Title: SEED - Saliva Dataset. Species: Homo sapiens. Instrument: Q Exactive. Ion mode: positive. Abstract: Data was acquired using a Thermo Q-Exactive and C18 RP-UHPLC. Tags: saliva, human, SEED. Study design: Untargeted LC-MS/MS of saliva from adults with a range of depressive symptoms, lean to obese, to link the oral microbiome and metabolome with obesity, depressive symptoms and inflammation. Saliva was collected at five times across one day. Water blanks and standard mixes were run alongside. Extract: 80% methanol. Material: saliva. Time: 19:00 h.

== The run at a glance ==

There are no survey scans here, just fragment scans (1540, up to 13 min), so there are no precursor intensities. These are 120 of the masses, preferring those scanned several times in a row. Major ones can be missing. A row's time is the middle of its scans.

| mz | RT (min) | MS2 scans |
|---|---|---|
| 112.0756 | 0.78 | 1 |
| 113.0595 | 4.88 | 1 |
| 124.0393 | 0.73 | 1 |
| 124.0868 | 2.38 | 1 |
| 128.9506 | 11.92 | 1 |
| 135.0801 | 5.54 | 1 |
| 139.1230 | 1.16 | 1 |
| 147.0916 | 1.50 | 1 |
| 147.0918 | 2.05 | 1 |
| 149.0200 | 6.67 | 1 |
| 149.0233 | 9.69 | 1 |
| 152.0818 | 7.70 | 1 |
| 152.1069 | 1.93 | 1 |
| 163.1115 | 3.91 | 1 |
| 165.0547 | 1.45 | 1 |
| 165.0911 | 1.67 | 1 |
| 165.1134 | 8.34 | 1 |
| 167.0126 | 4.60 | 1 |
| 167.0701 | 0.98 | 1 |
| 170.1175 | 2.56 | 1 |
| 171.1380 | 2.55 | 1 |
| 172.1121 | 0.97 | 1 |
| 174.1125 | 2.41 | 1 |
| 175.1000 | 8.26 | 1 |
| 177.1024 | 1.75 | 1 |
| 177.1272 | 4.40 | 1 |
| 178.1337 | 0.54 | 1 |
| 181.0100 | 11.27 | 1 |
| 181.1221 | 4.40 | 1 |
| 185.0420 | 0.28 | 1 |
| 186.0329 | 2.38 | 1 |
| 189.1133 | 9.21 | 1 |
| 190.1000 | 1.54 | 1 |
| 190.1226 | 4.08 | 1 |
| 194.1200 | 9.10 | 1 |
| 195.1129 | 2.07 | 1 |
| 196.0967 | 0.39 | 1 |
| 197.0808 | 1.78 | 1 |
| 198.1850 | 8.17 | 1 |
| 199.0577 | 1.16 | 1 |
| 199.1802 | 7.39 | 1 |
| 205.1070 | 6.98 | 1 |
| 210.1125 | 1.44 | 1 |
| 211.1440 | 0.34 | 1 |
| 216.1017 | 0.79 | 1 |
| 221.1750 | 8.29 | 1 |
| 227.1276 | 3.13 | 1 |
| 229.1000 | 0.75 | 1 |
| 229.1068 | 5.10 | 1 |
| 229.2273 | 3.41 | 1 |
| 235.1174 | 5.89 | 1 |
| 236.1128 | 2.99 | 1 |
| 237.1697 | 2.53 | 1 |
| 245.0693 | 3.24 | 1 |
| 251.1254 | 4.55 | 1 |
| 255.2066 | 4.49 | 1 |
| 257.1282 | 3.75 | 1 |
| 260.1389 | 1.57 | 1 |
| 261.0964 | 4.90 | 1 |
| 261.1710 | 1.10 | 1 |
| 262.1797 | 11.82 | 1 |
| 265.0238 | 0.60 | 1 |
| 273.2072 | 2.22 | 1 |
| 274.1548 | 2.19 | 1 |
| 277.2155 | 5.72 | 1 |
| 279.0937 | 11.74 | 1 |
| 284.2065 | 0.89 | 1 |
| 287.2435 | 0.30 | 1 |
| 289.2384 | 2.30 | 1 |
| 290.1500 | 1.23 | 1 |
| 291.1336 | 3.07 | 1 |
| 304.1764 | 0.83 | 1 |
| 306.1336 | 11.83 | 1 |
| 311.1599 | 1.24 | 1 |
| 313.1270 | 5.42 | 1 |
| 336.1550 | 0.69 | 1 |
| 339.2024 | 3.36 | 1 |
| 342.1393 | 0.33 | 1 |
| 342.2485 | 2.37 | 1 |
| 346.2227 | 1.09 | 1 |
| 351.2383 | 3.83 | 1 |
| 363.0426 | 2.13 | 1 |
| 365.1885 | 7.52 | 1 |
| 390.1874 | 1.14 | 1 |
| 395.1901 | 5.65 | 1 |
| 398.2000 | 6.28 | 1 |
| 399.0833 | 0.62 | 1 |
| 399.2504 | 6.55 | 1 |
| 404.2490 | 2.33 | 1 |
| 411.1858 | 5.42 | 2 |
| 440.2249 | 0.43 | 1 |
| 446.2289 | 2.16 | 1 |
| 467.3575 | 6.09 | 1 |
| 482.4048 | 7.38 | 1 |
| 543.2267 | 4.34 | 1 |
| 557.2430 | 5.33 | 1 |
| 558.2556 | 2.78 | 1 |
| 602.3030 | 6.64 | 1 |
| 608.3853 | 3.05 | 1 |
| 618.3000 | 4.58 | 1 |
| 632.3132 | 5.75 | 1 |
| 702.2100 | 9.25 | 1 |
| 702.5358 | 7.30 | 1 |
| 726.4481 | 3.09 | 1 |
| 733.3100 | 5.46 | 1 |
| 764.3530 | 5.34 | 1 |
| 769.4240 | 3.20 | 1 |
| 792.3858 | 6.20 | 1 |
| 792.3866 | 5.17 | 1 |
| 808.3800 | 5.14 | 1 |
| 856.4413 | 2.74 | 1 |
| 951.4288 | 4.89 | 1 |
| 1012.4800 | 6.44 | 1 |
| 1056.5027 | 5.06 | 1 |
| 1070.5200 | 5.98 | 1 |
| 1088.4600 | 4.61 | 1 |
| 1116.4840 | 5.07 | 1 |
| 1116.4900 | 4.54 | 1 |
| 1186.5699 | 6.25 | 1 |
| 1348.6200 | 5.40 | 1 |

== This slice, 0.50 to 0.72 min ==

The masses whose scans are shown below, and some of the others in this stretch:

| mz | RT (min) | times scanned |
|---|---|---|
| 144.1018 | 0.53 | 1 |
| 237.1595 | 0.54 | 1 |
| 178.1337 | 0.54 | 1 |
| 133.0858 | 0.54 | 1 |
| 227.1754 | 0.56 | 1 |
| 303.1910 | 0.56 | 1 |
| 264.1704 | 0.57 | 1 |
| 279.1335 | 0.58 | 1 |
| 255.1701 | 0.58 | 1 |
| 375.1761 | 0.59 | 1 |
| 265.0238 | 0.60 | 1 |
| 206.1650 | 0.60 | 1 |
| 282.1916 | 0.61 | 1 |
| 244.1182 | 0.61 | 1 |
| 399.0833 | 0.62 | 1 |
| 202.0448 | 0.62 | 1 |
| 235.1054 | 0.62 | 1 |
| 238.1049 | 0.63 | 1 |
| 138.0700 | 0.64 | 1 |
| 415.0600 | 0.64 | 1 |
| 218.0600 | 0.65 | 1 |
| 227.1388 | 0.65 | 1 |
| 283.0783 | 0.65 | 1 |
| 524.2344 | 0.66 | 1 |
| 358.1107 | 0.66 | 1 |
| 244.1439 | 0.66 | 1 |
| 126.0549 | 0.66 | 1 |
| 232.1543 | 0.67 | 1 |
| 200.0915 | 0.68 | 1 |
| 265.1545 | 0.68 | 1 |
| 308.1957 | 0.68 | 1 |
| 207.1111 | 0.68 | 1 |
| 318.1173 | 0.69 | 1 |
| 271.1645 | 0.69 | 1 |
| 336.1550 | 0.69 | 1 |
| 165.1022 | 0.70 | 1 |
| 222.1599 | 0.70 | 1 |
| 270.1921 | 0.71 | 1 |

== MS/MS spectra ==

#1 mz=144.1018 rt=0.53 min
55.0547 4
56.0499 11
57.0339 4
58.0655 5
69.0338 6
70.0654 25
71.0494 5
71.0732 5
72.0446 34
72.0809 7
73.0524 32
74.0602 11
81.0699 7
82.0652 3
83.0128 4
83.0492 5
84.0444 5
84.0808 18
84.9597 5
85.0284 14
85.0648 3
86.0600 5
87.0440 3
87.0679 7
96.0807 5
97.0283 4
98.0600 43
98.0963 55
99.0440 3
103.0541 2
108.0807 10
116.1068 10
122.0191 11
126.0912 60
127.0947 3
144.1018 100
The ion is C7H14NO2+. Estimated probability 0.99.
Peak assignments: 144.1018 C7H14NO2+ precursor; 126.0912 C7H12NO+; 116.1068 C6H14NO+; 108.0807 C7H10N+; 99.0440 C5H7O2+; 98.0963 C6H12N+; 98.0600 C5H8NO+; 96.0807 C6H10N+; 87.0440 C4H7O2+; 86.0600 C4H8NO+; 85.0648 C5H9O+; 85.0284 C4H5O2+; 84.0808 C5H10N+; 84.0444 C4H6NO+; 83.0492 C5H7O+; 82.0652 C5H8N+; 81.0699 C6H9+; 74.0602 C3H8NO+; 72.0809 C4H10N+; 72.0446 C3H6NO+; 71.0494 C4H7O+; 70.0654 C4H8N+; 69.0338 C4H5O+; 58.0655 C3H8N+; 57.0339 C3H5O+; 56.0499 C3H6N+; 55.0547 C4H7+

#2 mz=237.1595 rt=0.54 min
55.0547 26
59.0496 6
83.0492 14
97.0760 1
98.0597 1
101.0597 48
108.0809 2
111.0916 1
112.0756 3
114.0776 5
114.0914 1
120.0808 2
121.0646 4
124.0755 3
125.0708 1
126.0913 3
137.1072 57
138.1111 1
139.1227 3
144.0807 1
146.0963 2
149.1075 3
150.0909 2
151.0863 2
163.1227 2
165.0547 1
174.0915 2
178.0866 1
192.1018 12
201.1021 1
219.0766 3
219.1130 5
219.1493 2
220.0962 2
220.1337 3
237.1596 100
The ion is C13H21N2O2+. Estimated probability 0.98.
Peak assignments: 237.1596 C13H21N2O2+ precursor; 220.1337 C13H18NO2+; 219.1493 C13H19N2O+; 192.1018 C11H14NO2+; 149.1075 C9H13N2+; 139.1227 C8H15N2+; 137.1072 C8H13N2+; 126.0913 C7H12NO+; 124.0755 C7H10NO+; 121.0646 C8H9O+; 112.0756 C6H10NO+; 101.0597 C5H9O2+; 83.0492 C5H7O+; 59.0496 C3H7O+; 55.0547 C4H7+

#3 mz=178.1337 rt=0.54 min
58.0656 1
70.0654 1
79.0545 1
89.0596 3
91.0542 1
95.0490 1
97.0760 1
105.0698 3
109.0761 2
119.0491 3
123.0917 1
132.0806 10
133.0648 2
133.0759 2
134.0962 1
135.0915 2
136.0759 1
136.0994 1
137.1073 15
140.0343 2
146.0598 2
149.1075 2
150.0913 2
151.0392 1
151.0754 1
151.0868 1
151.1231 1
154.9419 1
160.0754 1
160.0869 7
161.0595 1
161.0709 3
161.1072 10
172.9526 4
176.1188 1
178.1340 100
The ion is C10H16N3+. Estimated probability 0.97.
Peak assignments: 178.1340 C10H16N3+ precursor; 161.1072 C10H13N2+; 151.1231 C9H15N2+; 149.1075 C9H13N2+; 137.1073 C8H13N2+; 135.0915 C8H11N2+; 134.0962 C9H12N+; 133.0759 C8H9N2+; 132.0806 C9H10N+; 123.0917 C7H11N2+; 109.0761 C6H9N2+; 105.0698 C8H9+; 97.0760 C5H9N2+; 91.0542 C7H7+; 79.0545 C6H7+; 70.0654 C4H8N+; 58.0656 C3H8N+

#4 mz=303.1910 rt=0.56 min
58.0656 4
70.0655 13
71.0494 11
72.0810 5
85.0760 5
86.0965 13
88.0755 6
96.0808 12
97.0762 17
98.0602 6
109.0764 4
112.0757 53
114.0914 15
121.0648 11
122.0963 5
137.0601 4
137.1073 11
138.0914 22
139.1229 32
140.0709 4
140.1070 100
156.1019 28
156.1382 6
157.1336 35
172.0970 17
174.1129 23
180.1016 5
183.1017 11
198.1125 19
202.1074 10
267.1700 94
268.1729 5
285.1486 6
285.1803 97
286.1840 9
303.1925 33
Level 4: C14H26N2O5 | [M+H]+.
Peak assignments: 303.1925 C14H27N2O5+ precursor; 285.1803 C14H25N2O4+; 267.1700 C14H23N2O3+; 202.1074 C9H16NO4+; 198.1125 C10H16NO3+; 183.1017 C10H15O3+; 174.1129 C8H16NO3+; 172.0970 C8H14NO3+; 157.1336 C8H17N2O+; 156.1382 C9H18NO+; 156.1019 C8H14NO2+; 140.1070 C8H14NO+; 140.0709 C7H10NO2+; 139.1229 C8H15N2+; 138.0914 C8H12NO+; 137.1073 C8H13N2+; 137.0601 C8H9O2+; 122.0963 C8H12N+; 121.0648 C8H9O+; 114.0914 C6H12NO+; 112.0757 C6H10NO+; 109.0764 C6H9N2+; 98.0602 C5H8NO+; 97.0762 C5H9N2+; 96.0808 C6H10N+; 88.0755 C4H10NO+; 86.0965 C5H12N+; 85.0760 C4H9N2+; 72.0810 C4H10N+; 71.0494 C4H7O+; 70.0655 C4H8N+; 58.0656 C3H8N+

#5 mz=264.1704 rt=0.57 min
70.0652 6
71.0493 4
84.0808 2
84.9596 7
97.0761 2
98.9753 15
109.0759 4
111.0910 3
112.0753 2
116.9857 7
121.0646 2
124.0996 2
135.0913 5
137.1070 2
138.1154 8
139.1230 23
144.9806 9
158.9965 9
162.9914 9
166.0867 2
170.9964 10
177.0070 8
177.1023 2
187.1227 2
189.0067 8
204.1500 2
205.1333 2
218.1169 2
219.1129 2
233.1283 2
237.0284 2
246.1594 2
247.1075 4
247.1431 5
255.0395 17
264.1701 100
Best ion formula, uncertain: C14H22N3O2+.

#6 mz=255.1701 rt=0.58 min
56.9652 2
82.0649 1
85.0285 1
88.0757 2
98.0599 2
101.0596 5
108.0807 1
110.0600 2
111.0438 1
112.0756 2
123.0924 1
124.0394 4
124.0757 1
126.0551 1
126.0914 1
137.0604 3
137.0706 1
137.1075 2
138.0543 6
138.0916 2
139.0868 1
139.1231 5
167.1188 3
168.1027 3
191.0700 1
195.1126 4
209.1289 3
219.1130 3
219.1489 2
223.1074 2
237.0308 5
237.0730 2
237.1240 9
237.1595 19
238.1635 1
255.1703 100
Best ion formula, uncertain: C13H23N2O3+. Estimated probability 0.79.
Peak assignments: 255.1703 C13H23N2O3+ precursor; 237.1595 C13H21N2O2+; 219.1489 C13H19N2O+; 209.1289 C11H17N2O2+; 195.1126 C10H15N2O2+; 168.1027 C9H14NO2+; 167.1188 C9H15N2O+; 139.1231 C8H15N2+; 139.0868 C7H11N2O+; 138.0916 C8H12NO+; 138.0543 C7H8NO2+; 137.1075 C8H13N2+; 137.0706 C7H9N2O+; 137.0604 C8H9O2+; 126.0914 C7H12NO+; 126.0551 C6H8NO2+; 124.0757 C7H10NO+; 124.0394 C6H6NO2+; 123.0924 C7H11N2+; 112.0756 C6H10NO+; 111.0438 C6H7O2+; 110.0600 C6H8NO+; 108.0807 C7H10N+; 101.0596 C5H9O2+; 98.0599 C5H8NO+; 88.0757 C4H10NO+; 85.0285 C4H5O2+; 82.0649 C5H8N+

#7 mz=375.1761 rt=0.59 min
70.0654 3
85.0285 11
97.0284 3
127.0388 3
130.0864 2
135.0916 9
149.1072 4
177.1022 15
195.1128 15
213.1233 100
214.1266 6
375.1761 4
Losses from the precursor: C6H10O5 to 213.1233, C6H12O6 to 195.1128. Ranked ion formulas (unconfirmed): C16H27N2O8+ 0.76. The first would be C16H26N2O8 as [M+H]+. If C16H27N2O8+: fragments: 213.1233 C10H17N2O3+, 195.1128 C10H15N2O2+, 177.1022 C10H13N2O+, 135.0916 C8H11N2+, 85.0285 C4H5O2+.

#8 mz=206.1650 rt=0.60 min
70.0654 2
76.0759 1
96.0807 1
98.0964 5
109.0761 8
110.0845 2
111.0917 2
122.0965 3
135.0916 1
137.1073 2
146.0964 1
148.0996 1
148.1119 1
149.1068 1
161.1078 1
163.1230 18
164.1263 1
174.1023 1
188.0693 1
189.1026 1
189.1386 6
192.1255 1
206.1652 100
Likely formula C12H19N3 ([M+H]+, ion C12H20N3+). Estimated probability 0.89.
Peak assignments: 206.1652 C12H20N3+ precursor; 189.1386 C12H17N2+; 163.1230 C10H15N2+; 161.1078 C10H13N2+; 146.0964 C10H12N+; 137.1073 C8H13N2+; 135.0916 C8H11N2+; 122.0965 C8H12N+; 111.0917 C6H11N2+; 109.0761 C6H9N2+; 98.0964 C6H12N+; 96.0807 C6H10N+; 70.0654 C4H8N+

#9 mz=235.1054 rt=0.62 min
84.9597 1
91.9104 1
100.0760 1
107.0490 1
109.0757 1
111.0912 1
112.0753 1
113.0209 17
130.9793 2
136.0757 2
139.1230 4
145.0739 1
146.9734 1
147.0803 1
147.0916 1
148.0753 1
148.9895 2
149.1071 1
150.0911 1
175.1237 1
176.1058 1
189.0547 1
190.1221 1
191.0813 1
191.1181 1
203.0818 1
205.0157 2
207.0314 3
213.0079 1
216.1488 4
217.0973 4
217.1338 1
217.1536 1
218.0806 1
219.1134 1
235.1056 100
Small ions: 139.1230 C8H15N2+, 136.0757 C8H10NO+, 111.0912 C6H11N2+, 107.0490 C7H7O+.

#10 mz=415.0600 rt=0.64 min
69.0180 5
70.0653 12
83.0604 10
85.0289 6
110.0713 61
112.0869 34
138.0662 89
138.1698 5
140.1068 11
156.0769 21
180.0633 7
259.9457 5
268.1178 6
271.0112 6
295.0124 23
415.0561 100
Small ions: 156.0769 C6H10N3O2+, 140.1068 C8H14NO+, 138.0662 C6H8N3O+, 112.0869 C5H10N3+, 110.0713 C5H8N3+, 85.0289 C4H5O2+, 83.0604 C4H7N2+, 70.0653 C4H8N+. Commonly read as 110.0713 (histidine immonium), though other structures fit.

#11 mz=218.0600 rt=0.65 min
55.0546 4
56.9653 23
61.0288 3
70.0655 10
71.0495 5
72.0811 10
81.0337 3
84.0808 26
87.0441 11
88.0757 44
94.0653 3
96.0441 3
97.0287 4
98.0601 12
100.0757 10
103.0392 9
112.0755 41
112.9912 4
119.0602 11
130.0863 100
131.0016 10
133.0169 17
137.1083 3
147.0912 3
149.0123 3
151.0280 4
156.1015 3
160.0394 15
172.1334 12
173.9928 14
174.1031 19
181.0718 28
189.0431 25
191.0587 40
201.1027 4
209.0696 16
Small ions: 130.0863 C6H12NO2+, 112.0755 C6H10NO+, 103.0392 C4H7O3+, 100.0757 C5H10NO+, 98.0601 C5H8NO+, 88.0757 C4H10NO+, 87.0441 C4H7O2+, 84.0808 C5H10N+, 72.0811 C4H10N+, 71.0495 C4H7O+, 70.0655 C4H8N+. Commonly read as 84.0808 (lysine or pipecolate immonium), though other structures fit.

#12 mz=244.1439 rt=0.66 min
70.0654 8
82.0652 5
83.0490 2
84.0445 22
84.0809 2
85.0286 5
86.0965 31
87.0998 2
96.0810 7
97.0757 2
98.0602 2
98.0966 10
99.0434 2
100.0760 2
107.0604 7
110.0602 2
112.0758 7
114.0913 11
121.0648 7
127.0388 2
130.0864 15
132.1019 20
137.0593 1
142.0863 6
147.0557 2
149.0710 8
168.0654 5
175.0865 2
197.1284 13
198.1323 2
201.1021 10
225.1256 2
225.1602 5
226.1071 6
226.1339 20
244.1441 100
Losses from the precursor: H2O to 226.1339. Ranked ion formulas (unconfirmed): C14H18N3O+ 0.75. The first would be C14H17N3O as [M+H]+. If C14H18N3O+: assigned product ions: 226.1339 C14H16N3+, 201.1021 C12H13N2O+, 175.0865 C10H11N2O+, 149.0710 C8H9N2O+, 147.0557 C8H7N2O+, 121.0648 C8H9O+, 114.0913 C6H12NO+, 112.0758 C6H10NO+, 110.0602 C6H8NO+, 107.0604 C6H7N2+, 100.0760 C5H10NO+, 98.0966 C6H12N+, 98.0602 C5H8NO+, 97.0757 C5H9N2+, 96.0810 C6H10N+, 86.0965 C5H12N+, 84.0809 C5H10N+, 84.0445 C4H6NO+, 83.0490 C5H7O+, 82.0652 C5H8N+, 70.0654 C4H8N+.

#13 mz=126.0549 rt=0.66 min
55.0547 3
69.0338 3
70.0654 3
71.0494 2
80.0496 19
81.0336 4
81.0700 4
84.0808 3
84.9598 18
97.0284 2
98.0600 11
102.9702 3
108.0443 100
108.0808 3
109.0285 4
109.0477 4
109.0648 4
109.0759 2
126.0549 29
The ion is C6H8NO2+. Estimated probability 1.00. Likely class: Phenols. May be an in-source fragment.
Peak assignments: 126.0549 C6H8NO2+ precursor; 108.0443 C6H6NO+; 98.0600 C5H8NO+; 81.0336 C5H5O+; 80.0496 C5H6N+

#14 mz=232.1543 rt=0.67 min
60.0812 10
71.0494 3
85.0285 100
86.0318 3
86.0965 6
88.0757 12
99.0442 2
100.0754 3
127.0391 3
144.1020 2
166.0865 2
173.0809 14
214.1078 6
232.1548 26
CAR 4:0, C11H21NO4, [M+H]+ (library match). (acylcarnitine).
Peak assignments: 232.1548 C11H22NO4+ precursor; 173.0809 C8H13O4+; 144.1020 C7H14NO2+; 85.0285 C4H5O2+; 71.0494 C4H7O+; 60.0812 C3H10N+

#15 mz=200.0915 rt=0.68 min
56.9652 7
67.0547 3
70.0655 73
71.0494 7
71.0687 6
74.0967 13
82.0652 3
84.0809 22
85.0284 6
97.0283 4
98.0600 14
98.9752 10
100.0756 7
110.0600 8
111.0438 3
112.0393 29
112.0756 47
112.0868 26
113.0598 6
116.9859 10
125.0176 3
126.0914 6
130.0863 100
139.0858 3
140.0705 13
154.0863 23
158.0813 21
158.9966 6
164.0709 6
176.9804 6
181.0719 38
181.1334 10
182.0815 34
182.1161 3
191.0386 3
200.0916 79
The ion is C9H14NO4+. Estimated probability 0.99.
Peak assignments: 200.0916 C9H14NO4+ precursor; 182.0815 C9H12NO3+; 164.0709 C9H10NO2+; 158.0813 C7H12NO3+; 154.0863 C8H12NO2+; 140.0705 C7H10NO2+; 130.0863 C6H12NO2+; 126.0914 C7H12NO+; 113.0598 C6H9O2+; 112.0756 C6H10NO+; 112.0393 C5H6NO2+; 110.0600 C6H8NO+; 100.0756 C5H10NO+; 98.0600 C5H8NO+; 85.0284 C4H5O2+; 84.0809 C5H10N+; 71.0494 C4H7O+; 70.0655 C4H8N+
Structure candidates for C9H13NO4 [M+H]+, most likely first: methyl (2S)-1-(2-oxopropanoyl)pyrrolidine-2-carboxylate, COC(=O)C1CCCN1C(=O)C(C)=O: 15%; 1-(2-oxopropanoyl)piperidine-2-carboxylic acid, CC(=O)C(=O)N1CCCCC1C(=O)O: 4%; none of these: 81%

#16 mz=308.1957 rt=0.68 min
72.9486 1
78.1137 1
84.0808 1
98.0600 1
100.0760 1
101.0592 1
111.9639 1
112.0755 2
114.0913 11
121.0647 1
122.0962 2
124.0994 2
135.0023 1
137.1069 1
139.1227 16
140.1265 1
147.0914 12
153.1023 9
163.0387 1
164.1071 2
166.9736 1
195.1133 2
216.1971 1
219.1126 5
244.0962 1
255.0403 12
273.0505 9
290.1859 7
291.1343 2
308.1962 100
Losses from the precursor: H2O to 290.1859. Small ions: 164.1071 C10H14NO+, 153.1023 C8H13N2O+, 147.0914 C9H11N2+, 139.1227 C8H15N2+, 137.1069 C8H13N2+, 122.0962 C8H12N+, 121.0647 C8H9O+, 114.0913 C6H12NO+, 112.0755 C6H10NO+, 100.0760 C5H10NO+, 98.0600 C5H8NO+, 84.0808 C5H10N+.

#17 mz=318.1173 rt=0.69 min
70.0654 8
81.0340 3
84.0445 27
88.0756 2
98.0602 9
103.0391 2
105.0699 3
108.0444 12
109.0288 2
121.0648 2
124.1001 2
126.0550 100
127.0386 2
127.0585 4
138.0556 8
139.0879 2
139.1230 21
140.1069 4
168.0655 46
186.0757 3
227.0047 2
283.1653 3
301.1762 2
The ion is C13H20NO8+. Estimated probability 1.00.
Peak assignments: 168.0655 C8H10NO3+; 138.0556 C7H8NO2+; 126.0550 C6H8NO2+; 108.0444 C6H6NO+; 98.0602 C5H8NO+; 84.0445 C4H6NO+; 70.0654 C4H8N+

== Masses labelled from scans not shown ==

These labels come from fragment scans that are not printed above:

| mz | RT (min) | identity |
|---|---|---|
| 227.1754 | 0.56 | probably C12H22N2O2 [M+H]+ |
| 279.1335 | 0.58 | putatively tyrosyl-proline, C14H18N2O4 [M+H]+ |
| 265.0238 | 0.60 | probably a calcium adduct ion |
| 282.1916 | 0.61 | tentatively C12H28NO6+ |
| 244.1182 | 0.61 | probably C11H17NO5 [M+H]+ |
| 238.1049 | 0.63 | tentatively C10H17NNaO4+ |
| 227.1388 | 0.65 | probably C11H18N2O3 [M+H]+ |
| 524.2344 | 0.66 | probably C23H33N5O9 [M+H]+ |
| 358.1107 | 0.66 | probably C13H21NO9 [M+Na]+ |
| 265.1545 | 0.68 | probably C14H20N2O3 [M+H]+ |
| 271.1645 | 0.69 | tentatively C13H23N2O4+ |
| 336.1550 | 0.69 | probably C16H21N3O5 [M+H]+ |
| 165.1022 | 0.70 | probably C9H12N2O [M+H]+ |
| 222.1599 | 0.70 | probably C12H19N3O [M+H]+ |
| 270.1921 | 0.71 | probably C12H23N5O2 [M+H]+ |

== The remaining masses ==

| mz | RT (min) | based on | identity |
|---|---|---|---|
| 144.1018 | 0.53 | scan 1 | C7H14NO2+ |
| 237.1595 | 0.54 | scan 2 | C13H21N2O2+ |
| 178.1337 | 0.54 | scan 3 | C10H16N3+ |
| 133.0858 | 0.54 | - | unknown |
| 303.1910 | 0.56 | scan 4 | probably C14H26N2O5 [M+H]+ |
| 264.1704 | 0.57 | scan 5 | tentatively C14H22N3O2+ |
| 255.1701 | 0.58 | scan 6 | tentatively C13H23N2O3+ |
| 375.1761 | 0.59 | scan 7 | unknown |
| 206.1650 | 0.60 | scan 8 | probably C12H19N3 [M+H]+ |
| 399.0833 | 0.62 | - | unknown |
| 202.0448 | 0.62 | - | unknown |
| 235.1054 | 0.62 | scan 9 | unknown |
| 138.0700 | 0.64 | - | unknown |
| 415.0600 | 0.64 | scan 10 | unknown |
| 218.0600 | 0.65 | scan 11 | unknown |
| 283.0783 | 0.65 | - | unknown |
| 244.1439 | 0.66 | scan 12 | unknown |
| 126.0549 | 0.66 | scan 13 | C6H8NO2+ |
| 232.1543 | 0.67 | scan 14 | putatively CAR 4:0, C11H21NO4 [M+H]+ |
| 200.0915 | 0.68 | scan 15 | C9H14NO4+ |
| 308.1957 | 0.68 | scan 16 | unknown |
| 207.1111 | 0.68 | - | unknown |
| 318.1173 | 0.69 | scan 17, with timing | probably [M+H-H2O]+ of the molecule that gives 358.1107 (C13H21NO9) |

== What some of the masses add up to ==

- At 0.66 min, 2 masses probably come from one molecule, C13H21NO9: 358.1107 [M+Na]+ and 318.1173 [M+H-H2O]+.